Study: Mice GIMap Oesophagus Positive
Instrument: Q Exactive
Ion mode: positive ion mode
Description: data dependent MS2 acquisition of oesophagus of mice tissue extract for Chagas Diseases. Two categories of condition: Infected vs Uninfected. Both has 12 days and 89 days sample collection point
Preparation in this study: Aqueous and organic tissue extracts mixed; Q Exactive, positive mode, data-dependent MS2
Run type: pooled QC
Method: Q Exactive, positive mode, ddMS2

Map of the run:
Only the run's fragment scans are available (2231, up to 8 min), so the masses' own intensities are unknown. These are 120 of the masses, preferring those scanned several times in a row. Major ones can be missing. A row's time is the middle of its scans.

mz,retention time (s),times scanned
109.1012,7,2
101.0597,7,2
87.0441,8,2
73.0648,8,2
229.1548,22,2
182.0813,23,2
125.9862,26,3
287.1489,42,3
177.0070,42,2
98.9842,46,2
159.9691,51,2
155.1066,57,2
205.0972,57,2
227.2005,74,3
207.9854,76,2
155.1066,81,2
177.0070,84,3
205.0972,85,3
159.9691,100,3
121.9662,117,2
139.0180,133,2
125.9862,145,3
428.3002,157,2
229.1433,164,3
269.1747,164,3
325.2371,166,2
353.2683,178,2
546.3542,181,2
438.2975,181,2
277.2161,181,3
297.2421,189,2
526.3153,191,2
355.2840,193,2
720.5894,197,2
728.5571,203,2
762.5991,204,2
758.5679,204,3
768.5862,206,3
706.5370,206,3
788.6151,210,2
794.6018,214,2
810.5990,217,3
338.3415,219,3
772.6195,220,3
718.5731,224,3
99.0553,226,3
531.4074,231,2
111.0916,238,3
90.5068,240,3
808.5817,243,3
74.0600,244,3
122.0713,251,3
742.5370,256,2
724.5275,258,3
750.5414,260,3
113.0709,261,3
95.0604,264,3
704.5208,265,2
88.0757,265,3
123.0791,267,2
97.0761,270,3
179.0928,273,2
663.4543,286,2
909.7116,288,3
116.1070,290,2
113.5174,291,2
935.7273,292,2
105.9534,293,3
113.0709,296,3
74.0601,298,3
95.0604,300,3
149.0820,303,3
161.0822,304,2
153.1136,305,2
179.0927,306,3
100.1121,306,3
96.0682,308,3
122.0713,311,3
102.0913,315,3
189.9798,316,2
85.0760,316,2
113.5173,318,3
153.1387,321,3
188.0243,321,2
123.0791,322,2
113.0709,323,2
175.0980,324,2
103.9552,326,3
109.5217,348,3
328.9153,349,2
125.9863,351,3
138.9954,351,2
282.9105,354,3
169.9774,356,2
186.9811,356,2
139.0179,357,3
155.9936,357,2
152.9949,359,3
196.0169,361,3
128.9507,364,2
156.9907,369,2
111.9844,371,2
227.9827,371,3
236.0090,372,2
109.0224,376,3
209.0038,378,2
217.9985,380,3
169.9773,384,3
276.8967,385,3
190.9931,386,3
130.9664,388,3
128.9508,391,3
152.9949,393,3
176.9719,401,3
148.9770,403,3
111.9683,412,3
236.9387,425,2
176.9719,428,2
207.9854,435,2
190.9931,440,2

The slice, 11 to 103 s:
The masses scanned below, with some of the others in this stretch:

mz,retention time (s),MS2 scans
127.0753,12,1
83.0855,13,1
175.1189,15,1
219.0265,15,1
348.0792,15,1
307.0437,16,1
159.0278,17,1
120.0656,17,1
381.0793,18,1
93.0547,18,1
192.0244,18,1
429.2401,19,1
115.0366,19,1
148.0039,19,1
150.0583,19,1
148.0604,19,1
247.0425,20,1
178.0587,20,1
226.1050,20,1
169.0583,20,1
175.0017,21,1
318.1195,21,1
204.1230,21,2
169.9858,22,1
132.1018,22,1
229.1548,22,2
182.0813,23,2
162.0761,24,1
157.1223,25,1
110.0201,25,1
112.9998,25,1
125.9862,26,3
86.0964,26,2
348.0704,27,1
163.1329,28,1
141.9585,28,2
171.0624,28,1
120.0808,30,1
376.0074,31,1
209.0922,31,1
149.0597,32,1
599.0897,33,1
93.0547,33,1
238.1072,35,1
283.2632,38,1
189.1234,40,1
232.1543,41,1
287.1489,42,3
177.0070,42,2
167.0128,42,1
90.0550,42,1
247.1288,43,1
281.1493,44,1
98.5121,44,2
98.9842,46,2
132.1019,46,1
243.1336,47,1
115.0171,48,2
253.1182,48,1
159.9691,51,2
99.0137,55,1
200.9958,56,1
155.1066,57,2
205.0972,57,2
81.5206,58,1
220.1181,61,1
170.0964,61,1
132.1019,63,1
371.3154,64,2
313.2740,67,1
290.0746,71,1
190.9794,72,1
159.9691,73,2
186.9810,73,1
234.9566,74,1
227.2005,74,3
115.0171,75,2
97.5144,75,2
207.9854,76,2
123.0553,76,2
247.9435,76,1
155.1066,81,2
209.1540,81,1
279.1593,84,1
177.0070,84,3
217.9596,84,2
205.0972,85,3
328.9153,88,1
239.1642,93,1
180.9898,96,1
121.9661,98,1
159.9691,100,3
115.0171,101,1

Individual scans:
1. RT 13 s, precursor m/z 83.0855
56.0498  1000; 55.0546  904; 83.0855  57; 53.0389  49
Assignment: Ion formula C6H11+; adduct and structure open. Possibly formed in the source.

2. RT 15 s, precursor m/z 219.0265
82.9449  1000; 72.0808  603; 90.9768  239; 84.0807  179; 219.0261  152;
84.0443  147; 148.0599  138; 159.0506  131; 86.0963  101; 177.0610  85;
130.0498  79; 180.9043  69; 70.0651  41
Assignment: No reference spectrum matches. No formula scored well. Small ions: 130.0498 C5H8NO3+, 84.0443 C4H6NO+.

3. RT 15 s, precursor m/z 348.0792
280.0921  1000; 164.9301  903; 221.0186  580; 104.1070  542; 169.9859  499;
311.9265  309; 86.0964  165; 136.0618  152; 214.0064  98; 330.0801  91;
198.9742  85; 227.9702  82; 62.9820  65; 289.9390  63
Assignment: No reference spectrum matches. No formula scored well. Small ions: 136.0618 C5H6N5+, 104.1070 C5H14NO+, 86.0964 C5H12N+. Possible markers: 136.0618 (protonated adenine), 104.1070 (choline), 86.0964 (leucine or isoleucine immonium).

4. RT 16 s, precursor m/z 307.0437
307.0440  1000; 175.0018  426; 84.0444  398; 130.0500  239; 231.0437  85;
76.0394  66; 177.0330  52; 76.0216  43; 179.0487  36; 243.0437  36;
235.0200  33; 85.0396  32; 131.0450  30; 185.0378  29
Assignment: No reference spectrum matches. Ranked ion formulas (unconfirmed): C8H12N4O7P+ 0.42. Losses from the precursor: C5H8O4 to 175.0018. Small ions: 130.0500 C5H8NO3+, 85.0396 C3H5N2O+, 84.0444 C4H6NO+, 76.0394 C2H6NO2+. Possible markers: 84.0444 (glutamate or glutamine fragment).

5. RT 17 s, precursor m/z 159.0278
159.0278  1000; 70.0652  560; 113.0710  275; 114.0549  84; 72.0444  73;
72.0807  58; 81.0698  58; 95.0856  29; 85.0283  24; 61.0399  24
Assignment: Ion formula C5H4N4NaO+; adduct and structure open. Possibly formed in the source.

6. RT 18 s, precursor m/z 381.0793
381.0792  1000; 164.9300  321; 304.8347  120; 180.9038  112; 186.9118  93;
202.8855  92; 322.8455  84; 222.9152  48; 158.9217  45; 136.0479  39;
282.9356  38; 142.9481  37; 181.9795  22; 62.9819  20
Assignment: Reads as inorganic or metal-containing ion. Estimated probability 0.80.

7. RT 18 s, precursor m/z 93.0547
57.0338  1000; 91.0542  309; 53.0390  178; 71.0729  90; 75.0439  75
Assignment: [M+H]+ of C3H8O3, probably Glycerol, OCC(O)CO. Estimated probability 0.78. Likely class: Organooxygen compounds.
Structure candidates for C3H8O3 [M+H]+, most likely first:
  Glycerol, OCC(O)CO, p=0.78
  other, p=0.22
Peak formulas, by exact mass:
  m/z 57.0338 C3H5O+
  m/z 75.0439 C3H7O2+

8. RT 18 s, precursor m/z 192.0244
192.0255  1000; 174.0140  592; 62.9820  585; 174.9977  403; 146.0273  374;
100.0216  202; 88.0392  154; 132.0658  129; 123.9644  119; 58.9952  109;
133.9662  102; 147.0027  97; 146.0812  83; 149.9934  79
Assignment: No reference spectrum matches. No formula scored well. Losses from the precursor: NH3 to 174.9977, H2O to 174.0140, CH3NO to 147.0027, C5H7NO3 to 62.9820.

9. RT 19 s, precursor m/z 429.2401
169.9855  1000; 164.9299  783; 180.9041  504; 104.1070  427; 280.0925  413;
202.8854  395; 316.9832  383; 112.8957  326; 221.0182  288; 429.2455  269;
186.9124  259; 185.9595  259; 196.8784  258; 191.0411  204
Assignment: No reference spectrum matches. No formula scored well. Small ions: 104.1070 C5H14NO+. Possible markers: 104.1070 (choline).

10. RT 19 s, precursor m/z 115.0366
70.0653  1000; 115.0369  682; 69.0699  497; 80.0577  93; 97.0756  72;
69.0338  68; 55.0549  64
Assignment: Appears at about the same time as scan 7, and the two masses fit one molecule, C3H8O3, as [M+H]+ there and [M+Na]+ here. From this scan alone: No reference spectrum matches. No formula scored well.

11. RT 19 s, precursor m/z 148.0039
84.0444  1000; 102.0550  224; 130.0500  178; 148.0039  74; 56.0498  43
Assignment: Ion formula C2H7NNaO3S+; adduct and structure open. This ion alone may not settle the call. Some main peaks are unassigned, so the spectrum may be mixed.

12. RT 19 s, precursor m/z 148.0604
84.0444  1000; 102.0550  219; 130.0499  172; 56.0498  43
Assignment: Level 2: glutamic acid | C5H9NO4 | [M+H]+ | NC(CCC(=O)O)C(=O)O.
Peak formulas, by exact mass:
  m/z 56.0498 C3H6N+
  m/z 84.0444 C4H6NO+
  m/z 102.0550 C4H8NO2+
  m/z 130.0499 C5H8NO3+

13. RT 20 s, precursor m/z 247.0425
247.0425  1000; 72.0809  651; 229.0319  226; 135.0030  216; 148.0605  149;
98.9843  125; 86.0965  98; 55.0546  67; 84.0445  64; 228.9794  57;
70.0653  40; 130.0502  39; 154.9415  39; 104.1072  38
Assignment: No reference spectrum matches. No formula scored well. Losses from the precursor: H2O to 229.0319. Small ions: 84.0445 C4H6NO+.

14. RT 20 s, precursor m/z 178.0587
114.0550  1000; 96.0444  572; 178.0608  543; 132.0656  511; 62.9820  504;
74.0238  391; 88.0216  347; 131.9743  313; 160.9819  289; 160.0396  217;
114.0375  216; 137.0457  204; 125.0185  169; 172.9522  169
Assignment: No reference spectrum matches. No formula scored well. Small ions: 137.0457 C5H5N4O+, 132.0656 C5H10NO3+, 114.0550 C5H8NO2+, 96.0444 C5H6NO+, 74.0238 C2H4NO2+.

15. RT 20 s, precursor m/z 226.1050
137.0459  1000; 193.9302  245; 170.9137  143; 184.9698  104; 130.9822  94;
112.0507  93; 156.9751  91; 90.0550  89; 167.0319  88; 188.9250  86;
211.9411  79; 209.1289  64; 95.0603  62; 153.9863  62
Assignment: Ion formula C9H17NNaO4+; adduct and structure open. This scan alone may not settle the call.

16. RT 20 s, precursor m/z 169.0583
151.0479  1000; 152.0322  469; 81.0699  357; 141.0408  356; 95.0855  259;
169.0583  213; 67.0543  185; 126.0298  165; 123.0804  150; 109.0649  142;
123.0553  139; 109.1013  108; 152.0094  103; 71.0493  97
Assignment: Likely formula C5H10N2O3 ([M+Na]+, ion C5H10N2NaO3+).

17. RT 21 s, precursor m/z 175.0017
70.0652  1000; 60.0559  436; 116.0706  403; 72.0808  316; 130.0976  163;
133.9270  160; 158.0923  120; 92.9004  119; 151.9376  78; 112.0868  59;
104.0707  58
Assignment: Ion formula probably C5H4KN4O+. This ion alone may not settle the call. Some main peaks are unassigned, so the spectrum may be mixed.

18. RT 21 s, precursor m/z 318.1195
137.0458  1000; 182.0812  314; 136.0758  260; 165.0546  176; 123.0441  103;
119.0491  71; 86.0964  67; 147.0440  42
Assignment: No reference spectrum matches. Ranked ion formulas (unconfirmed): C14H16N5O4+ 0.51. The first would be C14H15N5O4 as [M+H]+. If C14H16N5O4+: assigned product ions: 182.0812 C9H12NO3+, 165.0546 C9H9O3+, 147.0440 C9H7O2+, 137.0458 C5H5N4O+, 136.0758 C8H10NO+, 123.0441 C7H7O2+, 119.0491 C8H7O+.

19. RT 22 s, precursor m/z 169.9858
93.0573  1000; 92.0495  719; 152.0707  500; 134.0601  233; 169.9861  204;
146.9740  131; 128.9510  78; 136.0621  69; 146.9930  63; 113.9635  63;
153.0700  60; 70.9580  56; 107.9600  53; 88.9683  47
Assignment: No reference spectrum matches. No formula scored well.

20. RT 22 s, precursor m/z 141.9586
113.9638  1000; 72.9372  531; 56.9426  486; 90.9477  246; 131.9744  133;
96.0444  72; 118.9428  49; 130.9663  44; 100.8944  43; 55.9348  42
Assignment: Reads as inorganic or metal-containing ion. Estimated probability 0.80.

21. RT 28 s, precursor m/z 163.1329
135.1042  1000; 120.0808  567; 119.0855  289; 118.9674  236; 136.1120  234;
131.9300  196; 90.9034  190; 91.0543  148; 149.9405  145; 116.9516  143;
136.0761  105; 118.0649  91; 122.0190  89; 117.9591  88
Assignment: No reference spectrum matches. No formula scored well.

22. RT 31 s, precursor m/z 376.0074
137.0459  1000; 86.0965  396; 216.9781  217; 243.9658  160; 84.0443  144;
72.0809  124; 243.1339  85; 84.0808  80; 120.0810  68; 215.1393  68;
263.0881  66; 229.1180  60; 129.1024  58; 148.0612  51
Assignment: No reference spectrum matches. No formula scored well. Losses from the precursor: C5H8O4 to 243.9658. Small ions: 137.0459 C5H5N4O+, 129.1024 C6H13N2O+, 120.0810 C8H10N+, 86.0965 C5H12N+, 84.0808 C5H10N+, 84.0443 C4H6NO+, 72.0809 C4H10N+. Possible markers: 86.0965 (leucine or isoleucine immonium).

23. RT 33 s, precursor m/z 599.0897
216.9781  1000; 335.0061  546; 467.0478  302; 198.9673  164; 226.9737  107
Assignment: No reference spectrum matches. No formula scored well. Losses from the precursor: C5H8O4 to 467.0478.

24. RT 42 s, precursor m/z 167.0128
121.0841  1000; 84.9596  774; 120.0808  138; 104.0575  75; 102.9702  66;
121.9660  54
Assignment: Likely calcium adduct ion: CaC5H7N2O2+. This scan alone may not settle the call. Estimated probability 0.74.

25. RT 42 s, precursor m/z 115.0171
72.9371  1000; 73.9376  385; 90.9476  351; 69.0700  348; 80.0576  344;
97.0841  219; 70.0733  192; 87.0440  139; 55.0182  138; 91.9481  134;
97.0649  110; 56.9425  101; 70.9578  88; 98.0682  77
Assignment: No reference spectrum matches. No formula scored well.

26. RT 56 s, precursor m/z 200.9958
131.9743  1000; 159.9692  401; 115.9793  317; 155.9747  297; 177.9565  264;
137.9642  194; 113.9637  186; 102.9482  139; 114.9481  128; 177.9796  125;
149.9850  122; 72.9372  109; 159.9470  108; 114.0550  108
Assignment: Reads as inorganic or metal-containing ion. Estimated probability 0.80.

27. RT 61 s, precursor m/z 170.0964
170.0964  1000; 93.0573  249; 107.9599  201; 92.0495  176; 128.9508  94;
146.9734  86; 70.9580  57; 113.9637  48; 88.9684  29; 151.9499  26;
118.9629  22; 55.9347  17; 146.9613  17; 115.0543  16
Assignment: Ion formula C12H12N+; adduct and structure open.

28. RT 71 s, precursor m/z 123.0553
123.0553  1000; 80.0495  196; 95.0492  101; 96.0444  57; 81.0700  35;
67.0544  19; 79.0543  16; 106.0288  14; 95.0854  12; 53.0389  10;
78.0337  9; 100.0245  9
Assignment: Tentatively Nicotinamide, NC(=O)c1cccnc1 or a related isomer (C6H6N2O, [M+H]+). Estimated probability 0.67. Likely class: Pyridines and derivatives.
Structure candidates for C6H6N2O [M+H]+, most likely first:
  Nicotinamide, NC(=O)c1cccnc1, p=0.41
  other, p=0.59
Peak formulas, by exact mass:
  m/z 53.0389 C4H5+
  m/z 67.0544 C5H7+
  m/z 78.0337 C5H4N+
  m/z 80.0495 C5H6N+
  m/z 96.0444 C5H6NO+
  m/z 106.0288 C6H4NO+
  m/z 123.0553 C6H7N2O+ precursor

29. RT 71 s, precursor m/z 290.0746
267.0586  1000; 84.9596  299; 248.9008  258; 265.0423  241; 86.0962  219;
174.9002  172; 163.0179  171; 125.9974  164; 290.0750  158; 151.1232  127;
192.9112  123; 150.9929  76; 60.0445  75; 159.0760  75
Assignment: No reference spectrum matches. No formula scored well. Small ions: 159.0760 C6H11N2O3+, 86.0962 C5H12N+, 60.0445 C2H6NO+. Possible markers: 86.0962 (leucine or isoleucine immonium).

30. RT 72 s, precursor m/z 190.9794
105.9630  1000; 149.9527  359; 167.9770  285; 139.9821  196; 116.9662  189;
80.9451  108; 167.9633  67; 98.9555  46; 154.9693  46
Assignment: Reads as inorganic or metal-containing ion. Estimated probability 0.80.

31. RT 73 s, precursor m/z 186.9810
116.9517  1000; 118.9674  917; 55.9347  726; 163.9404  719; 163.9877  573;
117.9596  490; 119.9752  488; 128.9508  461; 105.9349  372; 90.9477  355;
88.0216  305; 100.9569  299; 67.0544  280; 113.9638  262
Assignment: Reads as inorganic or metal-containing ion. Estimated probability 0.80.

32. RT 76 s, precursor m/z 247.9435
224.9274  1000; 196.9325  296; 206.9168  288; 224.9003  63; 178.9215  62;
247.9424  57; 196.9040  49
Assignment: Reads as inorganic or metal-containing ion. Estimated probability 0.80.

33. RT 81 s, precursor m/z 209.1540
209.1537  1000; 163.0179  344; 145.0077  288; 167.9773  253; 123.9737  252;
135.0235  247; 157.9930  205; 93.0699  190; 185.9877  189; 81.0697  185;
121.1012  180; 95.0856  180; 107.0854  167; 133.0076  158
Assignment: Ion formula C13H21O2+; adduct and structure open.

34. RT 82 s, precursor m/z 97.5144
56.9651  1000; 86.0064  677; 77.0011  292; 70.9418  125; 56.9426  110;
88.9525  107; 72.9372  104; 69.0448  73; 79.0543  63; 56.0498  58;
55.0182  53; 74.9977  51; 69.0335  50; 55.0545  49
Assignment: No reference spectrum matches. No formula scored well.

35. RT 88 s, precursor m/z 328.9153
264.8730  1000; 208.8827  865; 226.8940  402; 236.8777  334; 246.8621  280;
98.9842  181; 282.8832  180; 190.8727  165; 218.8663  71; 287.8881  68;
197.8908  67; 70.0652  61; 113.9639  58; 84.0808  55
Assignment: Reads as inorganic or metal-containing ion. Estimated probability 0.80.

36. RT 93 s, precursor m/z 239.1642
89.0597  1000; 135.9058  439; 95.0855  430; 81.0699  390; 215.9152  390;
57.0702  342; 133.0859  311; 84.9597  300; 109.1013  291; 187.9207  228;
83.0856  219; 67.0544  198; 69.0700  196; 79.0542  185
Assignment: Likely formula C14H22O3 ([M+H]+, ion C14H23O3+). Estimated probability 0.90.
Peak formulas, by exact mass:
  m/z 57.0702 C4H9+
  m/z 67.0544 C5H7+
  m/z 69.0700 C5H9+
  m/z 79.0542 C6H7+
  m/z 81.0699 C6H9+
  m/z 83.0856 C6H11+
  m/z 95.0855 C7H11+
  m/z 109.1013 C8H13+

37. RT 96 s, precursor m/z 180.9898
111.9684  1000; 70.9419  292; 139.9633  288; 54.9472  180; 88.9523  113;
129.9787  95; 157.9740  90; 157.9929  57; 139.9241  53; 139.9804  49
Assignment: Reads as inorganic or metal-containing ion. Estimated probability 0.80.

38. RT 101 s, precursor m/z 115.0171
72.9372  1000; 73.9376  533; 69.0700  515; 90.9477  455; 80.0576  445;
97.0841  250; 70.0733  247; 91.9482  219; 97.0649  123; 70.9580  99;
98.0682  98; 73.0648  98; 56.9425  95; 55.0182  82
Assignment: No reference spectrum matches. No formula scored well.

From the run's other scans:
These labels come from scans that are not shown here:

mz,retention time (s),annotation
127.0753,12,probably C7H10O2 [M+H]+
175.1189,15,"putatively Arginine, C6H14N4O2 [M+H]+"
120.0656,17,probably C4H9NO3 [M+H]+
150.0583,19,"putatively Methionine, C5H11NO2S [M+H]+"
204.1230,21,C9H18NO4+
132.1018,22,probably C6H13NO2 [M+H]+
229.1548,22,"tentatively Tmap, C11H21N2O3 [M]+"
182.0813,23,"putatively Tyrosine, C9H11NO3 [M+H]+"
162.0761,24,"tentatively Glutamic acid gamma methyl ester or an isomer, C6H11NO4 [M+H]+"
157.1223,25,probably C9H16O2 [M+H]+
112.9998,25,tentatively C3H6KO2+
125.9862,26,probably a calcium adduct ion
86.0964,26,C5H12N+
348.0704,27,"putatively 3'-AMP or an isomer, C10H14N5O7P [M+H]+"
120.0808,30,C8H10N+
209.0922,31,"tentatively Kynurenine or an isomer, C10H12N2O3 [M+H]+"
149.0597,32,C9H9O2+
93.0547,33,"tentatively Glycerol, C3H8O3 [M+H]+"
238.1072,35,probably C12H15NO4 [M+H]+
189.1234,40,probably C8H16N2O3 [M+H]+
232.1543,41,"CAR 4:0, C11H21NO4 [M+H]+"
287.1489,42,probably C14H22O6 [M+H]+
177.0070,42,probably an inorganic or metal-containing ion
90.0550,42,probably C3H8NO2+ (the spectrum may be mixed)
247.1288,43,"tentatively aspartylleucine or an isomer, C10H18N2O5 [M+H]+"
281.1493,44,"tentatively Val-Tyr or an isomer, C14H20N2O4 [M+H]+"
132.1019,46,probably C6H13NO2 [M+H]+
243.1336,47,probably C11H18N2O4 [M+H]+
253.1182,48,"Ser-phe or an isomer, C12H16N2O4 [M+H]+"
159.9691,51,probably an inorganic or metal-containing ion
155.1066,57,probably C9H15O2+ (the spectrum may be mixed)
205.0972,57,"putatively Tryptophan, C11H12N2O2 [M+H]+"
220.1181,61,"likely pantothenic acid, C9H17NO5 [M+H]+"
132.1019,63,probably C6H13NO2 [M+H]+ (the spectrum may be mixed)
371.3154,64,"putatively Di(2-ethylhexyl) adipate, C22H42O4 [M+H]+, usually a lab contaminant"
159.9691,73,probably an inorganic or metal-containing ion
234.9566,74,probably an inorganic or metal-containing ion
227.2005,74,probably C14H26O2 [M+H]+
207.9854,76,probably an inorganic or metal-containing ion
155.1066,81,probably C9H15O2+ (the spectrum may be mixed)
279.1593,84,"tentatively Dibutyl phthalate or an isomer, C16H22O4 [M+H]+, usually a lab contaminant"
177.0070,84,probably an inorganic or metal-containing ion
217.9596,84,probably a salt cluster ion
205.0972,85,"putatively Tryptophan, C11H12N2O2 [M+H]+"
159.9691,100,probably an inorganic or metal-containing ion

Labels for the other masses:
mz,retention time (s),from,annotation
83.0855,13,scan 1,probably C6H11+
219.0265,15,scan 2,not assigned
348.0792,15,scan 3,not assigned
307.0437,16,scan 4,not assigned
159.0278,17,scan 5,probably C5H4N4NaO+
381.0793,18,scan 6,probably an inorganic or metal-containing ion
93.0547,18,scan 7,"likely Glycerol, C3H8O3 [M+H]+"
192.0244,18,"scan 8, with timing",probably [M+2Na-H]+ of the molecule that gives 148.0604 (putatively glutamic acid)
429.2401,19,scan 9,not assigned
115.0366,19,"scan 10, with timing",probably [M+Na]+ of the molecule that gives 93.0547 (likely Glycerol)
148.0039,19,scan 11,probably C2H7NNaO3S+ (the spectrum may be mixed)
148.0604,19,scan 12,"putatively glutamic acid, C5H9NO4 [M+H]+"
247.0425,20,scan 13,not assigned
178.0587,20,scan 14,not assigned
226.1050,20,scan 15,probably C9H17NNaO4+
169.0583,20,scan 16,probably C5H10N2O3 [M+Na]+
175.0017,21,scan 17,tentatively C5H4KN4O+ (the spectrum may be mixed)
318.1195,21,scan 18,not assigned
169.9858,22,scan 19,not assigned
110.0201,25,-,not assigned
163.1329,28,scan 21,not assigned
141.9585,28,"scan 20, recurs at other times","probably an inorganic or metal-containing ion (perhaps background, or a peak's tail)"
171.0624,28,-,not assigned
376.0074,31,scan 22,not assigned
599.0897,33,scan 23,not assigned
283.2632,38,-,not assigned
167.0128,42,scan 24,probably a calcium adduct ion
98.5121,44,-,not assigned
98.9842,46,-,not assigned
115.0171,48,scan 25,not assigned
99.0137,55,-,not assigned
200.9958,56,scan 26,probably an inorganic or metal-containing ion
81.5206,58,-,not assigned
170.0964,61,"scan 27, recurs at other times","probably C12H12N+ (perhaps background, or a peak's tail)"
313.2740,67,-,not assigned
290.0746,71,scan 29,not assigned
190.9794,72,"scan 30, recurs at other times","probably an inorganic or metal-containing ion (perhaps background, or a peak's tail)"
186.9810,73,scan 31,probably an inorganic or metal-containing ion
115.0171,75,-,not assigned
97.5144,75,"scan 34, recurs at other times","not assigned (perhaps background, or a peak's tail)"
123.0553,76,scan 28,"tentatively Nicotinamide or an isomer, C6H6N2O [M+H]+"
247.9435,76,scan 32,probably an inorganic or metal-containing ion
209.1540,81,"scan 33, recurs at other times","probably C13H21O2+ (perhaps background, or a peak's tail)"
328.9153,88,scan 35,probably an inorganic or metal-containing ion
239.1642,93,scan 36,probably C14H22O3 [M+H]+
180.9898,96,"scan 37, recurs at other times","probably an inorganic or metal-containing ion (perhaps background, or a peak's tail)"
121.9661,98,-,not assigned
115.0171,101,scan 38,not assigned

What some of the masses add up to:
- At 18 s, 2 masses probably come from one molecule, likely Glycerol (C3H8O3): 93.0547 [M+H]+ and 115.0366 [M+Na]+.
- At 19 s, 2 masses probably come from one molecule, putatively glutamic acid (C5H9NO4): 148.0604 [M+H]+ and 192.0244 [M+2Na-H]+.